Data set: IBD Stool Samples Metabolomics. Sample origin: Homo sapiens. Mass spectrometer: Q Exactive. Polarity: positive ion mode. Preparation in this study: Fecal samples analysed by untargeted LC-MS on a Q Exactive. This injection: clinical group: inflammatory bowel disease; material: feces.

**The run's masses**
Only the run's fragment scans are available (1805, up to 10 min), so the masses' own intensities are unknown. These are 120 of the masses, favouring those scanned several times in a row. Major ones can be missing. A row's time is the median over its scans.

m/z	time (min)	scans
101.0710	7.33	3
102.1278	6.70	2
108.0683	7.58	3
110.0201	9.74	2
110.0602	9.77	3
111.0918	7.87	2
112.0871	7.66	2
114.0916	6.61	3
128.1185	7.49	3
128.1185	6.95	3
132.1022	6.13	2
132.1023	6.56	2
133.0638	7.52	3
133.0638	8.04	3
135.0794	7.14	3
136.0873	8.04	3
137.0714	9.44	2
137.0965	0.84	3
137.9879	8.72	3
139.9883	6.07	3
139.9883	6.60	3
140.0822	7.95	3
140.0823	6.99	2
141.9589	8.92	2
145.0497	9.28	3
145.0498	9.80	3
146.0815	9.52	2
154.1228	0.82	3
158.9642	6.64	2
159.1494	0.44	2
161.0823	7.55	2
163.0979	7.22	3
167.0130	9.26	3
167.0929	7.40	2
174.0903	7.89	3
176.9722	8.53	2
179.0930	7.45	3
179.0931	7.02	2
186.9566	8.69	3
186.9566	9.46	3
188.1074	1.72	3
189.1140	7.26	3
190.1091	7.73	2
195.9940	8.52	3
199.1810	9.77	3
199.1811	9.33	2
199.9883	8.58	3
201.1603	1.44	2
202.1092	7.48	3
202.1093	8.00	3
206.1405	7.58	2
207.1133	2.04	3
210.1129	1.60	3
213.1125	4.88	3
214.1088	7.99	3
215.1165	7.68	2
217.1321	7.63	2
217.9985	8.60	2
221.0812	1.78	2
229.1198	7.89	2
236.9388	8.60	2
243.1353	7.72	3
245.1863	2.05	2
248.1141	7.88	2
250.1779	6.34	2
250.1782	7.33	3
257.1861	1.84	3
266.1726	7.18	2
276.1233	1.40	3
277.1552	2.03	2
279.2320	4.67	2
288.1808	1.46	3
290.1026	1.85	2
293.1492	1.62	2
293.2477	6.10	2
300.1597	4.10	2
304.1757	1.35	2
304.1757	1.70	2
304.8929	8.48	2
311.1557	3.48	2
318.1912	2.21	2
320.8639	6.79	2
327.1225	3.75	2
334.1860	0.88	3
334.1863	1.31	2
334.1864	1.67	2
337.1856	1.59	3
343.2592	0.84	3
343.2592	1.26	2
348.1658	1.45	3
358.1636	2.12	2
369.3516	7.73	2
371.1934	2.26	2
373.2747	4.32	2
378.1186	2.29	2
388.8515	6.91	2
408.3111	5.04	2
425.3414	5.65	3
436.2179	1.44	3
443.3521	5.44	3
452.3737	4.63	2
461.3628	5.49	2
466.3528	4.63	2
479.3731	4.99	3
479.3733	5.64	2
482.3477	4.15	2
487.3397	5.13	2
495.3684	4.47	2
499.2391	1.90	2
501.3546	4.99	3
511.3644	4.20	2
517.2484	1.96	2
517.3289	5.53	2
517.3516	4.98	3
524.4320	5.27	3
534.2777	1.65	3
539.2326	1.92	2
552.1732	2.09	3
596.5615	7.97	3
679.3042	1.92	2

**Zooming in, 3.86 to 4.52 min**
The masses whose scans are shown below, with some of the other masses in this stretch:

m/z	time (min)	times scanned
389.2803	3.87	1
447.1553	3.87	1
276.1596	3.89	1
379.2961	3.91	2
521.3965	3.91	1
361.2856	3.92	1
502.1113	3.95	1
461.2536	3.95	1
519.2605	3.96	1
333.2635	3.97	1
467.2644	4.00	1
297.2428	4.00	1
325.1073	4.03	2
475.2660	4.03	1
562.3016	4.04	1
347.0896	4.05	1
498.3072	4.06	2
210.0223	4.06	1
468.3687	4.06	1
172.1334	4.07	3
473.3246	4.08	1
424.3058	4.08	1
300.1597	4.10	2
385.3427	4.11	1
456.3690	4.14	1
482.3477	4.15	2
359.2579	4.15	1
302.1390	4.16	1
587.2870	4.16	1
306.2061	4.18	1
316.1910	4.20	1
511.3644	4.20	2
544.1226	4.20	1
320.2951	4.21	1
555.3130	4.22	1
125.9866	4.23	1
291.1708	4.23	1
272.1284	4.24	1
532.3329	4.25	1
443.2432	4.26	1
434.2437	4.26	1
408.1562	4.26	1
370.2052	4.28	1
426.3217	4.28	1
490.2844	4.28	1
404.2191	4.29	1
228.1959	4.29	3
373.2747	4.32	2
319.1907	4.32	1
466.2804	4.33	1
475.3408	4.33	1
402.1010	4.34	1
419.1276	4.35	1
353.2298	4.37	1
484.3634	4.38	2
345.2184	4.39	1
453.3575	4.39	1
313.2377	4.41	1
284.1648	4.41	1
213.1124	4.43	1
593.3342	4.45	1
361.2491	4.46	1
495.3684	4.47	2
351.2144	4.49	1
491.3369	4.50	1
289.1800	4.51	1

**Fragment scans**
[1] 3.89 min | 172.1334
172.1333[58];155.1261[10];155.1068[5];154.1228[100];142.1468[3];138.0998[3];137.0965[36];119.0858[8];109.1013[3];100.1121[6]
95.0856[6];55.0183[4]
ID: Neutral formula C9H17NO2 ([M+H]+); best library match gabapentin, SMILES C(=O)(O)CC1(CN)CCCCC1.
Fragment ions: 172.1333: C9H18NO2+ (precursor); 155.1068: C9H15O2+ loss of NH3; 154.1228: C9H16NO+ loss of H2O; 137.0965: C9H13O+ loss of H2O + NH3; 119.0858: C9H11+ loss of 2 H2O + NH3; 109.1013: C8H13+ loss of CH5NO2; 95.0856: C7H11+ loss of C2H7NO2; 55.0183: C3H3O+

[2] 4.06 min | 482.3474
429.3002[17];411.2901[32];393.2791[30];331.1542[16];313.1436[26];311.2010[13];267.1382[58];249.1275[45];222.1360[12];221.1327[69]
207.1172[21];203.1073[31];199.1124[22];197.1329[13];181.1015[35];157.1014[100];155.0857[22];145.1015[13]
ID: C27H48NO6+; most likely C27H44O6 as [M+NH4]+. No structure assigned.
Fragment ions: 429.3002: C27H41O4+ loss of 2 H2O + NH3; 411.2901: C27H39O3+; 393.2791: C27H37O2+; 249.1275: C18H17O+; 221.1327: C17H17+; 207.1172: C16H15+; 203.1073: C13H15O2+; 199.1124: C14H15O+; 197.1329: C15H17+; 181.1015: C14H13+; 157.1014: C12H13+; 155.0857: C12H11+; 145.1015: C11H13+
Structure candidates for C27H44O6 [M+NH4]+, most likely first: Ecdysone, CC(C(O)CCC(C)(C)O)C1CCC2(O)C3=CC(=O)C4CC(O)C(O)CC4(C)C3CCC12C (0.32); 2-Deoxy-20-hydroxyecdysone, CC(C)(O)CCC(O)C(C)(O)C1CCC2(O)C3=CC(=O)C4CC(O)CCC4(C)C3CCC12C (0.11); CC(C)CC1(O)CC(C)C2C1C(=O)C1C3C(O)C(O)C4CC(O)C(O)CC4(C)C3CCC12C (0.05); CC(CO)CCCC(C)(O)C1CCC2(O)C3=CC(=O)C4CC(O)C(O)CC4(C)C3CCC12C (0.03); something else (0.49)

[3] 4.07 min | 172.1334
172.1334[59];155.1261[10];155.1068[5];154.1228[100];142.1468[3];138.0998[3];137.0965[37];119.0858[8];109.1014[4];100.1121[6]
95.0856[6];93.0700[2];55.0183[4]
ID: [M+H]+ of gabapentin (C9H17NO2); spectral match. C1CCCCC1(CN)CC(=O)O.
Fragment ions: 172.1334: C9H18NO2+ (precursor); 155.1068: C9H15O2+ loss of NH3; 154.1228: C9H16NO+ loss of H2O; 137.0965: C9H13O+ loss of H2O + NH3; 119.0858: C9H11+ loss of 2 H2O + NH3; 109.1014: C8H13+ loss of CH5NO2; 95.0856: C7H11+ loss of C2H7NO2; 93.0700: C7H9+; 55.0183: C3H3O+

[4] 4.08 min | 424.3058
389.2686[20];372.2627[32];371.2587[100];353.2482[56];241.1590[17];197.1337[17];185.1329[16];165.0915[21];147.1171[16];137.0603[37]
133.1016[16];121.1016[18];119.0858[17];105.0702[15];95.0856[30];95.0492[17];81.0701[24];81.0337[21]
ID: C24H42NO5+; most likely C24H38O5 as [M+NH4]+. No structure assigned. Likely class: Steroids and steroid derivatives.
Fragment ions: 389.2686: C24H37O4+ loss of H2O + NH3; 371.2587: C24H35O3+ loss of 2 H2O + NH3; 353.2482: C24H33O2+; 197.1337: C15H17+; 185.1329: C14H17+; 165.0915: C10H13O2+; 147.1171: C11H15+; 137.0603: C8H9O2+; 133.1016: C10H13+; 121.1016: C9H13+; 119.0858: C9H11+; 105.0702: C8H9+; 95.0856: C7H11+; 95.0492: C6H7O+; 81.0701: C6H9+; 81.0337: C5H5O+
Structure candidates for C24H38O5 [M+NH4]+, most likely first: 3-Dehydrocholic acid, CC(CCC(=O)O)C1CCC2C3C(O)CC4CC(=O)CCC4(C)C3CC(O)C12C (0.13); 3alpha,9alpha-Dihydroxy-11-oxo-5beta-cholan-24-oic Acid, CC(CCC(=O)O)C1CCC2C3CCC4CC(O)CCC4(C)C3(O)C(=O)CC12C (0.04); CC(CCC(=O)O)C1CCC2C3C(O)CC4CC(O)CCC4(C)C3C(=O)CC12C (0.03); something else (0.80)

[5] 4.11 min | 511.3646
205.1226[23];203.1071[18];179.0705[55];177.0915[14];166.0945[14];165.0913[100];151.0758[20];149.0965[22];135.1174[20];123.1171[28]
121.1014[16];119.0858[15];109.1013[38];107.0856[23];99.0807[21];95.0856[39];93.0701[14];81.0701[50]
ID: C29H51O7+; most likely C29H50O7 as [M+H]+. No structure assigned.
Fragment ions: 205.1226: C13H17O2+; 203.1071: C13H15O2+; 179.0705: C10H11O3+; 177.0915: C11H13O2+; 165.0913: C10H13O2+; 151.0758: C9H11O2+; 149.0965: C10H13O+; 135.1174: C10H15+; 123.1171: C9H15+; 121.1014: C9H13+; 119.0858: C9H11+; 109.1013: C8H13+; 107.0856: C8H11+; 99.0807: C6H11O+; 95.0856: C7H11+; 93.0701: C7H9+; 81.0701: C6H9+
Structure candidates for C29H50O7 [M+H]+, most likely first: CC1=C(C)C(=O)C(CCC(C)(O)CCCC(C)(O)CCCC(C)(O)CCC(O)C(C)(C)O)=C(C)C1=O (in silico) (0.12); something else (0.88)

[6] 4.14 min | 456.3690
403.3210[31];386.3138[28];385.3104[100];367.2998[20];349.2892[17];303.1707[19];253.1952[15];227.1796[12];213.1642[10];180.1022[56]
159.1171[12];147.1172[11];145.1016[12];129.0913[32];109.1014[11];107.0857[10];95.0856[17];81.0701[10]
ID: The ion is C26H50NO5+.
Fragment ions: 403.3210: C26H43O3+ loss of 2 H2O + NH3; 385.3104: C26H41O2+; 367.2998: C26H39O+; 227.1796: C17H23+; 213.1642: C16H21+; 180.1022: C10H14NO2+; 159.1171: C12H15+; 147.1172: C11H15+; 145.1016: C11H13+; 129.0913: C7H13O2+; 109.1014: C8H13+; 107.0857: C8H11+; 95.0856: C7H11+; 81.0701: C6H9+

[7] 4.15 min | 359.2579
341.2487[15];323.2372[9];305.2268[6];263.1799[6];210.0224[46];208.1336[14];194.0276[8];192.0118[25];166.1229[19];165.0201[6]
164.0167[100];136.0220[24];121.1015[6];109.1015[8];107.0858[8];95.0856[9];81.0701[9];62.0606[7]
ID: The ion is C23H35O3+. A better scan would help confirm this. Much of the strong signal is not assigned to this ion.

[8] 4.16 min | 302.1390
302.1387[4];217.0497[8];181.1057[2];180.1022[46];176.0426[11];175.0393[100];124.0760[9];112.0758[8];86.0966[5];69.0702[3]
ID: C17H20NO4+; most likely C17H19NO4 as [M+H]+. No structure assigned.
Fragment ions: 302.1387: C17H20NO4+ (precursor); 217.0497: C12H9O4+ loss of C5H11N; 180.1022: C10H14NO2+; 175.0393: C10H7O3+; 124.0760: C7H10NO+; 112.0758: C6H10NO+; 86.0966: C5H12N+
Structure candidates for C17H19NO4 [M+H]+, most likely first: CC(=O)C(=Cc1ccc2c(c1)OCO2)C(=O)N1CCCCC1 (in silico) (0.15); something else (0.85)

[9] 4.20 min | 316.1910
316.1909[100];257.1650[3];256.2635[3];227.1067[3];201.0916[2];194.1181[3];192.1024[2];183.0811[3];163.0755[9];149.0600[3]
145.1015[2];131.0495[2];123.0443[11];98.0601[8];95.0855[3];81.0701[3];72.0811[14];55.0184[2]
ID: The ion is C19H26NO3+.
Fragment ions: 316.1909: C19H26NO3+ (precursor); 227.1067: C15H15O2+ loss of C4H11NO; 201.0916: C13H13O2+; 194.1181: C11H16NO2+; 192.1024: C11H14NO2+; 183.0811: C13H11O+; 163.0755: C10H11O2+; 149.0600: C9H9O2+; 145.1015: C11H13+; 131.0495: C9H7O+; 123.0443: C7H7O2+; 98.0601: C5H8NO+; 95.0855: C7H11+; 81.0701: C6H9+; 72.0811: C4H10N+; 55.0184: C3H3O+
Structure candidates for C19H25NO3 [M+H]+, most likely first: O=C(C=CC=CCCCCc1ccc(O)c(O)c1)N1CCCC1 (in silico) (0.18); something else (0.82)

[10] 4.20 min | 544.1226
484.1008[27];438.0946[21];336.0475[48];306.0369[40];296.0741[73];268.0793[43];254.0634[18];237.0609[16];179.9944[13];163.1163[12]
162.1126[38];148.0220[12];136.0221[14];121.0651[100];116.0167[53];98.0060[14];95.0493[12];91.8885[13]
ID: Losses from the precursor: C2H4O2 to 484.1008. Fragments with one fitting formula: 162.1126 C7H16NO3+, 121.0651 C8H9O+, 95.0493 C6H7O+.

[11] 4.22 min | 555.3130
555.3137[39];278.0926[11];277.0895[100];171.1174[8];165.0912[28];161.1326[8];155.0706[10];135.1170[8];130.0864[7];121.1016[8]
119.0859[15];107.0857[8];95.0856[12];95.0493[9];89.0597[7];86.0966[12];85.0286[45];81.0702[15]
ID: Fragments with one fitting formula: 171.1174 C13H15+, 161.1326 C12H17+, 155.0706 C8H11O3+, 135.1170 C10H15+, 130.0864 C6H12NO2+, 121.1016 C9H13+, 119.0859 C9H11+, 107.0857 C8H11+, 95.0856 C7H11+, 95.0493 C6H7O+, 89.0597 C4H9O2+, 86.0966 C5H12N+, 85.0286 C4H5O2+, 81.0702 C6H9+.

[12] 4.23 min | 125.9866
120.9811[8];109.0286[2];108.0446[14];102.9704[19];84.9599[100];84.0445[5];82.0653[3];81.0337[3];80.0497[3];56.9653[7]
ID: Probably not a sample metabolite as such: calcium adduct ion, CaC3H4NO2+.

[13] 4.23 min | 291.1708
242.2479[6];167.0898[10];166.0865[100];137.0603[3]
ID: Best ion formula, uncertain: C16H23N2O3+. Likely class: Benzene and substituted derivatives.
Fragment ions: 166.0865: C9H12NO2+

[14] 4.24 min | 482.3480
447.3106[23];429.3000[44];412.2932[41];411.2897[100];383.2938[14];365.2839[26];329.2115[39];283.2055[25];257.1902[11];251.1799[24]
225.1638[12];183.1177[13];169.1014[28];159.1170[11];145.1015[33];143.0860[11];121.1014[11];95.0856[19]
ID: C27H48NO6+; most likely C27H44O6 as [M+NH4]+. No structure assigned.
Fragment ions: 447.3106: C27H43O5+ loss of H2O + NH3; 429.3000: C27H41O4+ loss of 2 H2O + NH3; 411.2897: C27H39O3+; 383.2938: C26H39O2+; 365.2839: C26H37O+; 257.1902: C18H25O+; 251.1799: C19H23+; 225.1638: C17H21+; 183.1177: C14H15+; 169.1014: C13H13+; 159.1170: C12H15+; 145.1015: C11H13+; 143.0860: C11H11+; 121.1014: C9H13+; 95.0856: C7H11+
Structure candidates for C27H44O6 [M+NH4]+, most likely first: Ecdysone, CC(C(O)CCC(C)(C)O)C1CCC2(O)C3=CC(=O)C4CC(O)C(O)CC4(C)C3CCC12C (0.15); Ponasterone A, CC(C)CCC(O)C(C)(O)C1CCC2(O)C3=CC(=O)C4CC(O)C(O)CC4(C)C3CCC12C (0.08); CC(=CCCC(C)C1CCC2C3C(O)CC4CC(O)CC(O)C4(C)C3CC(O)C12C)C(=O)O (0.03); something else (0.74)

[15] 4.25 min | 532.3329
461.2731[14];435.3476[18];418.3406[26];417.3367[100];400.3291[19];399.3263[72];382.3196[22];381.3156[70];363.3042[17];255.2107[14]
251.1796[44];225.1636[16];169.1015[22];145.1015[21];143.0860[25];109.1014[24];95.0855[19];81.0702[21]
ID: Best ion formula, uncertain: C27H50NO7S+.
Fragment ions: 461.2731: C27H41O4S+; 435.3476: C27H47O4+ loss of H3NO3S; 255.2107: C19H27+; 251.1796: C19H23+; 225.1636: C17H21+; 169.1015: C13H13+; 145.1015: C11H13+; 143.0860: C11H11+; 109.1014: C8H13+; 95.0855: C7H11+; 81.0702: C6H9+

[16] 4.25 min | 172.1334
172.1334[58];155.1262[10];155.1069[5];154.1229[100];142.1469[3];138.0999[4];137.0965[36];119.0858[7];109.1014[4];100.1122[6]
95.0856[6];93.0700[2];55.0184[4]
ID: gabapentin, C9H17NO2, [M+H]+, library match (level 2). SMILES NCC1(CC(=O)O)CCCCC1 Regioisomers cannot be ruled out by MS2.
Fragment ions: 172.1334: C9H18NO2+ (precursor); 155.1069: C9H15O2+ loss of NH3; 154.1229: C9H16NO+ loss of H2O; 137.0965: C9H13O+ loss of H2O + NH3; 119.0858: C9H11+ loss of 2 H2O + NH3; 109.1014: C8H13+ loss of CH5NO2; 95.0856: C7H11+ loss of C2H7NO2; 93.0700: C7H9+; 55.0184: C3H3O+

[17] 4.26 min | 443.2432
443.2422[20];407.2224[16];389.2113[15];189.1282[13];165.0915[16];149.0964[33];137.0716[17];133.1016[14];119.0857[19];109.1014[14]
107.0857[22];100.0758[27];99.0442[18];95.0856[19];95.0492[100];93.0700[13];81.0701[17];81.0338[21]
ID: The ion is C26H35O6+.
Fragment ions: 443.2422: C26H35O6+ (precursor); 407.2224: C26H31O4+ loss of 2 H2O; 389.2113: C26H29O3+ loss of 3 H2O; 189.1282: C13H17O+; 165.0915: C10H13O2+; 149.0964: C10H13O+; 133.1016: C10H13+; 119.0857: C9H11+; 109.1014: C8H13+; 107.0857: C8H11+; 99.0442: C5H7O2+; 95.0856: C7H11+; 95.0492: C6H7O+; 93.0700: C7H9+; 81.0701: C6H9+; 81.0338: C5H5O+

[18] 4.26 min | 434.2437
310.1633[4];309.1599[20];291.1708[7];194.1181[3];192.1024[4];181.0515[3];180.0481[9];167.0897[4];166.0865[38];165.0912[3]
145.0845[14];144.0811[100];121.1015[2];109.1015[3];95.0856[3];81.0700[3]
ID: Candidate ion formulas, none certain: C26H32N3O3+, score 0.42. Fragments with one fitting formula: 144.0811 C10H10N+.

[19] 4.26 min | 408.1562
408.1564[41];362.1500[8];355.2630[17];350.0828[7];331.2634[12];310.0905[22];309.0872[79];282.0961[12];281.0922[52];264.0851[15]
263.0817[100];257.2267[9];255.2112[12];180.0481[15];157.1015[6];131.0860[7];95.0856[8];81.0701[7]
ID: C22H22N3O5+; most likely C22H21N3O5 as [M+H]+. No structure assigned.
Fragment ions: 408.1564: C22H22N3O5+ (precursor); 362.1500: C21H20N3O3+ loss of CH2O2; 309.0872: C17H13N2O4+ loss of C5H9NO; 281.0922: C16H13N2O3+; 263.0817: C16H11N2O2+; 157.1015: C12H13+; 131.0860: C10H11+; 95.0856: C7H11+; 81.0701: C6H9+

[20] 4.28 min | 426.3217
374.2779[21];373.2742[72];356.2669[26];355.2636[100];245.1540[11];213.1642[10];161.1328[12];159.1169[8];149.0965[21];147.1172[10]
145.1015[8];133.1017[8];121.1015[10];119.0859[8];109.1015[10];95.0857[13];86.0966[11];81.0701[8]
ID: The ion is C24H44NO5+. Likely class: Steroids and steroid derivatives.
Fragment ions: 373.2742: C24H37O3+ loss of 2 H2O + NH3; 355.2636: C24H35O2+; 213.1642: C16H21+; 161.1328: C12H17+; 159.1169: C12H15+; 149.0965: C10H13O+; 147.1172: C11H15+; 145.1015: C11H13+; 133.1017: C10H13+; 121.1015: C9H13+; 119.0859: C9H11+; 109.1015: C8H13+; 95.0857: C7H11+; 81.0701: C6H9+

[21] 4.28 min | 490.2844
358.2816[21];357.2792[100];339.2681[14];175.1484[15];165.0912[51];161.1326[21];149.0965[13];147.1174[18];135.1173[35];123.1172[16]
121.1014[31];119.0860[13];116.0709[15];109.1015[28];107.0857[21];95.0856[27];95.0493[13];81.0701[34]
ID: Best ion formula, uncertain: C24H44NO7S+.
Fragment ions: 175.1484: C13H19+; 165.0912: C10H13O2+; 161.1326: C12H17+; 149.0965: C10H13O+; 147.1174: C11H15+; 135.1173: C10H15+; 123.1172: C9H15+; 121.1014: C9H13+; 119.0860: C9H11+; 109.1015: C8H13+; 107.0857: C8H11+; 95.0856: C7H11+; 95.0493: C6H7O+; 81.0701: C6H9+

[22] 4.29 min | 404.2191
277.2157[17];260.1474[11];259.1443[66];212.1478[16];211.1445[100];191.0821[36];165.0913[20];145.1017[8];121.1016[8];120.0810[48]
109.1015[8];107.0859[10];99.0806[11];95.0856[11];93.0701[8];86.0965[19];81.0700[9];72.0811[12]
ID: Candidate ion formulas, none certain: C21H30N3O5+, score 0.11. Fragments with one fitting formula: 165.0913 C10H13O2+, 145.1017 C11H13+, 121.1016 C9H13+, 120.0810 C8H10N+, 109.1015 C8H13+, 107.0859 C8H11+, 99.0806 C6H11O+, 95.0856 C7H11+, 93.0701 C7H9+, 86.0965 C5H12N+, 81.0700 C6H9+, 72.0811 C4H10N+.

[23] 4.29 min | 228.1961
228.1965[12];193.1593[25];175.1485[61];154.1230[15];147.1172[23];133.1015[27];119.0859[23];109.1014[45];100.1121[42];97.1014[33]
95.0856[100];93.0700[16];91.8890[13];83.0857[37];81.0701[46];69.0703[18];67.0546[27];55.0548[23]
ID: The ion is C13H26NO2+. Likely class: Fatty Acyls.
Fragment ions: 228.1965: C13H26NO2+ (precursor); 193.1593: C13H21O+ loss of H2O + NH3; 175.1485: C13H19+ loss of 2 H2O + NH3; 154.1230: C9H16NO+ loss of C4H10O; 147.1172: C11H15+; 133.1015: C10H13+; 119.0859: C9H11+; 109.1014: C8H13+; 100.1121: C6H14N+; 97.1014: C7H13+; 95.0856: C7H11+; 93.0700: C7H9+; 83.0857: C6H11+; 81.0701: C6H9+; 69.0703: C5H9+; 67.0546: C5H7+; 55.0548: C4H7+

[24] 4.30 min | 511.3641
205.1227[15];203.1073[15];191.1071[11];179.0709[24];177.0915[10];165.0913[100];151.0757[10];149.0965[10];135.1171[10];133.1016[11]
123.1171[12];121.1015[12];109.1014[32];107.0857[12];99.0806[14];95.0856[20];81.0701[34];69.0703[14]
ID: C29H51O7+; most likely C29H50O7 as [M+H]+. No structure assigned.
Fragment ions: 205.1227: C13H17O2+; 203.1073: C13H15O2+; 191.1071: C12H15O2+; 179.0709: C10H11O3+; 177.0915: C11H13O2+; 165.0913: C10H13O2+; 151.0757: C9H11O2+; 149.0965: C10H13O+; 135.1171: C10H15+; 133.1016: C10H13+; 123.1171: C9H15+; 121.1015: C9H13+; 109.1014: C8H13+; 107.0857: C8H11+; 99.0806: C6H11O+; 95.0856: C7H11+; 81.0701: C6H9+; 69.0703: C5H9+
Structure candidates for C29H50O7 [M+H]+, most likely first: CC1=C(C)C(=O)C(CCC(C)(O)CCCC(C)(O)CCCC(C)(O)CCC(O)C(C)(C)O)=C(C)C1=O (in silico) (0.12); something else (0.88)

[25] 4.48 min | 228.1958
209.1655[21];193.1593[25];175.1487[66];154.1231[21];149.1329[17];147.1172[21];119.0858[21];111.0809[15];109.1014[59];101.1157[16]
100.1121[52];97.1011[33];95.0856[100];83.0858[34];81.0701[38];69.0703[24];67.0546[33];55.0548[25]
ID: The ion is C13H26NO2+.
Fragment ions: 193.1593: C13H21O+ loss of H2O + NH3; 175.1487: C13H19+ loss of 2 H2O + NH3; 154.1231: C9H16NO+ loss of C4H10O; 149.1329: C11H17+; 147.1172: C11H15+; 119.0858: C9H11+; 111.0809: C7H11O+; 109.1014: C8H13+; 100.1121: C6H14N+; 97.1011: C7H13+; 95.0856: C7H11+; 83.0858: C6H11+; 81.0701: C6H9+; 69.0703: C5H9+; 67.0546: C5H7+; 55.0548: C4H7+

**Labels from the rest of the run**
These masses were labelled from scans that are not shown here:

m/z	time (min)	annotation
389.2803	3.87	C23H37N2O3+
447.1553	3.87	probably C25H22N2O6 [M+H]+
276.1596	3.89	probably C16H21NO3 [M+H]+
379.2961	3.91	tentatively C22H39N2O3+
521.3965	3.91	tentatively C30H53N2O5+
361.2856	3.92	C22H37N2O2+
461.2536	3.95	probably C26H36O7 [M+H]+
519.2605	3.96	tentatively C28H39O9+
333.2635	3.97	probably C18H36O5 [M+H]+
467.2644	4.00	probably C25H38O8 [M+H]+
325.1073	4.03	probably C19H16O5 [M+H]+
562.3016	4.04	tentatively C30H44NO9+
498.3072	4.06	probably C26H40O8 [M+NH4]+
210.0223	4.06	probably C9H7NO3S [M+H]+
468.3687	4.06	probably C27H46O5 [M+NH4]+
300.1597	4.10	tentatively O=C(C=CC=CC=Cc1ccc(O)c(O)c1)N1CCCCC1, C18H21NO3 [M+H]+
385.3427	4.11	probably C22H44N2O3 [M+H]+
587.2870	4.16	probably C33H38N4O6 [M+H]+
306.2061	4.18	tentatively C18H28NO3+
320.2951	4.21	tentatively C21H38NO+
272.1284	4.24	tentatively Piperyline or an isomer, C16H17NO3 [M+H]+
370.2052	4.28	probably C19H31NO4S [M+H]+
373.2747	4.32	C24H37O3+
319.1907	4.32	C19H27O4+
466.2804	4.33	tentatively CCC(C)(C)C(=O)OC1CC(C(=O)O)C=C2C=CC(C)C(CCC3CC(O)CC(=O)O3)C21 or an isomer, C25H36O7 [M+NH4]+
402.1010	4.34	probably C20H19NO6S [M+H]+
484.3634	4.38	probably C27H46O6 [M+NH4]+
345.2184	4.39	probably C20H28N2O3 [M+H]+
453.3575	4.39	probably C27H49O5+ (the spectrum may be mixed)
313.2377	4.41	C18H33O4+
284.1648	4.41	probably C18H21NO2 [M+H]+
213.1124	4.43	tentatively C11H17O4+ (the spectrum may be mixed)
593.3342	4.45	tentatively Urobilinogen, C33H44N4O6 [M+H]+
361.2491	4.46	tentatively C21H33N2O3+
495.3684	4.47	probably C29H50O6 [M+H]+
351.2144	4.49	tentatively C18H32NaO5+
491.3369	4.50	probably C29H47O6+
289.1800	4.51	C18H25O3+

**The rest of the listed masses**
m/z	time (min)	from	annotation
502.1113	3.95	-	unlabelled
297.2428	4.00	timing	probably [M+H-2H2O]+ of the molecule that gives 333.2635 (C18H36O5)
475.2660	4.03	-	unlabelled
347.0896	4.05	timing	probably [M+Na]+ of the molecule that gives 325.1073 (C19H16O5)
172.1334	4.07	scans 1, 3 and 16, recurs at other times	putatively gabapentin, C9H17NO2 [M+H]+ (perhaps background, or a peak's tail)
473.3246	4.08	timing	probably [M+Na]+ of the molecule that gives 468.3687 (C27H46O5)
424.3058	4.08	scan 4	probably C24H38O5 [M+NH4]+
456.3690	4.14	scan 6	C26H50NO5+
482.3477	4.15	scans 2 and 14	probably C27H44O6 [M+NH4]+
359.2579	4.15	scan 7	probably C23H35O3+ (the spectrum may be mixed)
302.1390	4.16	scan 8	probably C17H19NO4 [M+H]+
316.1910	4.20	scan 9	C19H26NO3+
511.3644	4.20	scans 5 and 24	probably C29H50O7 [M+H]+
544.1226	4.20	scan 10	unlabelled
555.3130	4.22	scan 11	unlabelled
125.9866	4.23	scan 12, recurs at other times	probably a calcium adduct ion (perhaps background, or a peak's tail)
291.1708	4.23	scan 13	tentatively C16H23N2O3+
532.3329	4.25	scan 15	tentatively C27H50NO7S+
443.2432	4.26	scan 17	C26H35O6+
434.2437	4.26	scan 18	unlabelled
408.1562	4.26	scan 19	probably C22H21N3O5 [M+H]+
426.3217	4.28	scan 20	C24H44NO5+
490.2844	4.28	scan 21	tentatively C24H44NO7S+
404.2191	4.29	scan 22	unlabelled
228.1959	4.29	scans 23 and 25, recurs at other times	C13H26NO2+ (perhaps background, or a peak's tail)
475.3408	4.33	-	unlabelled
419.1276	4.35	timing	probably [M+NH4]+ of the molecule that gives 402.1010 (C20H19NO6S)
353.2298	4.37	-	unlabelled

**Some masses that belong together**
- At 3.97 min, 2 masses probably come from one molecule, C18H36O5: 333.2635 [M+H]+ and 297.2428 [M+H-2H2O]+.
- At 4.03 min, 2 masses probably come from one molecule, C19H16O5: 325.1073 [M+H]+ and 347.0896 [M+Na]+.
- At 4.06 min, 2 masses probably come from one molecule, C27H46O5: 468.3687 [M+NH4]+ and 473.3246 [M+Na]+.
- At 4.34 min, 2 masses probably come from one molecule, C20H19NO6S: 402.1010 [M+H]+ and 419.1276 [M+NH4]+.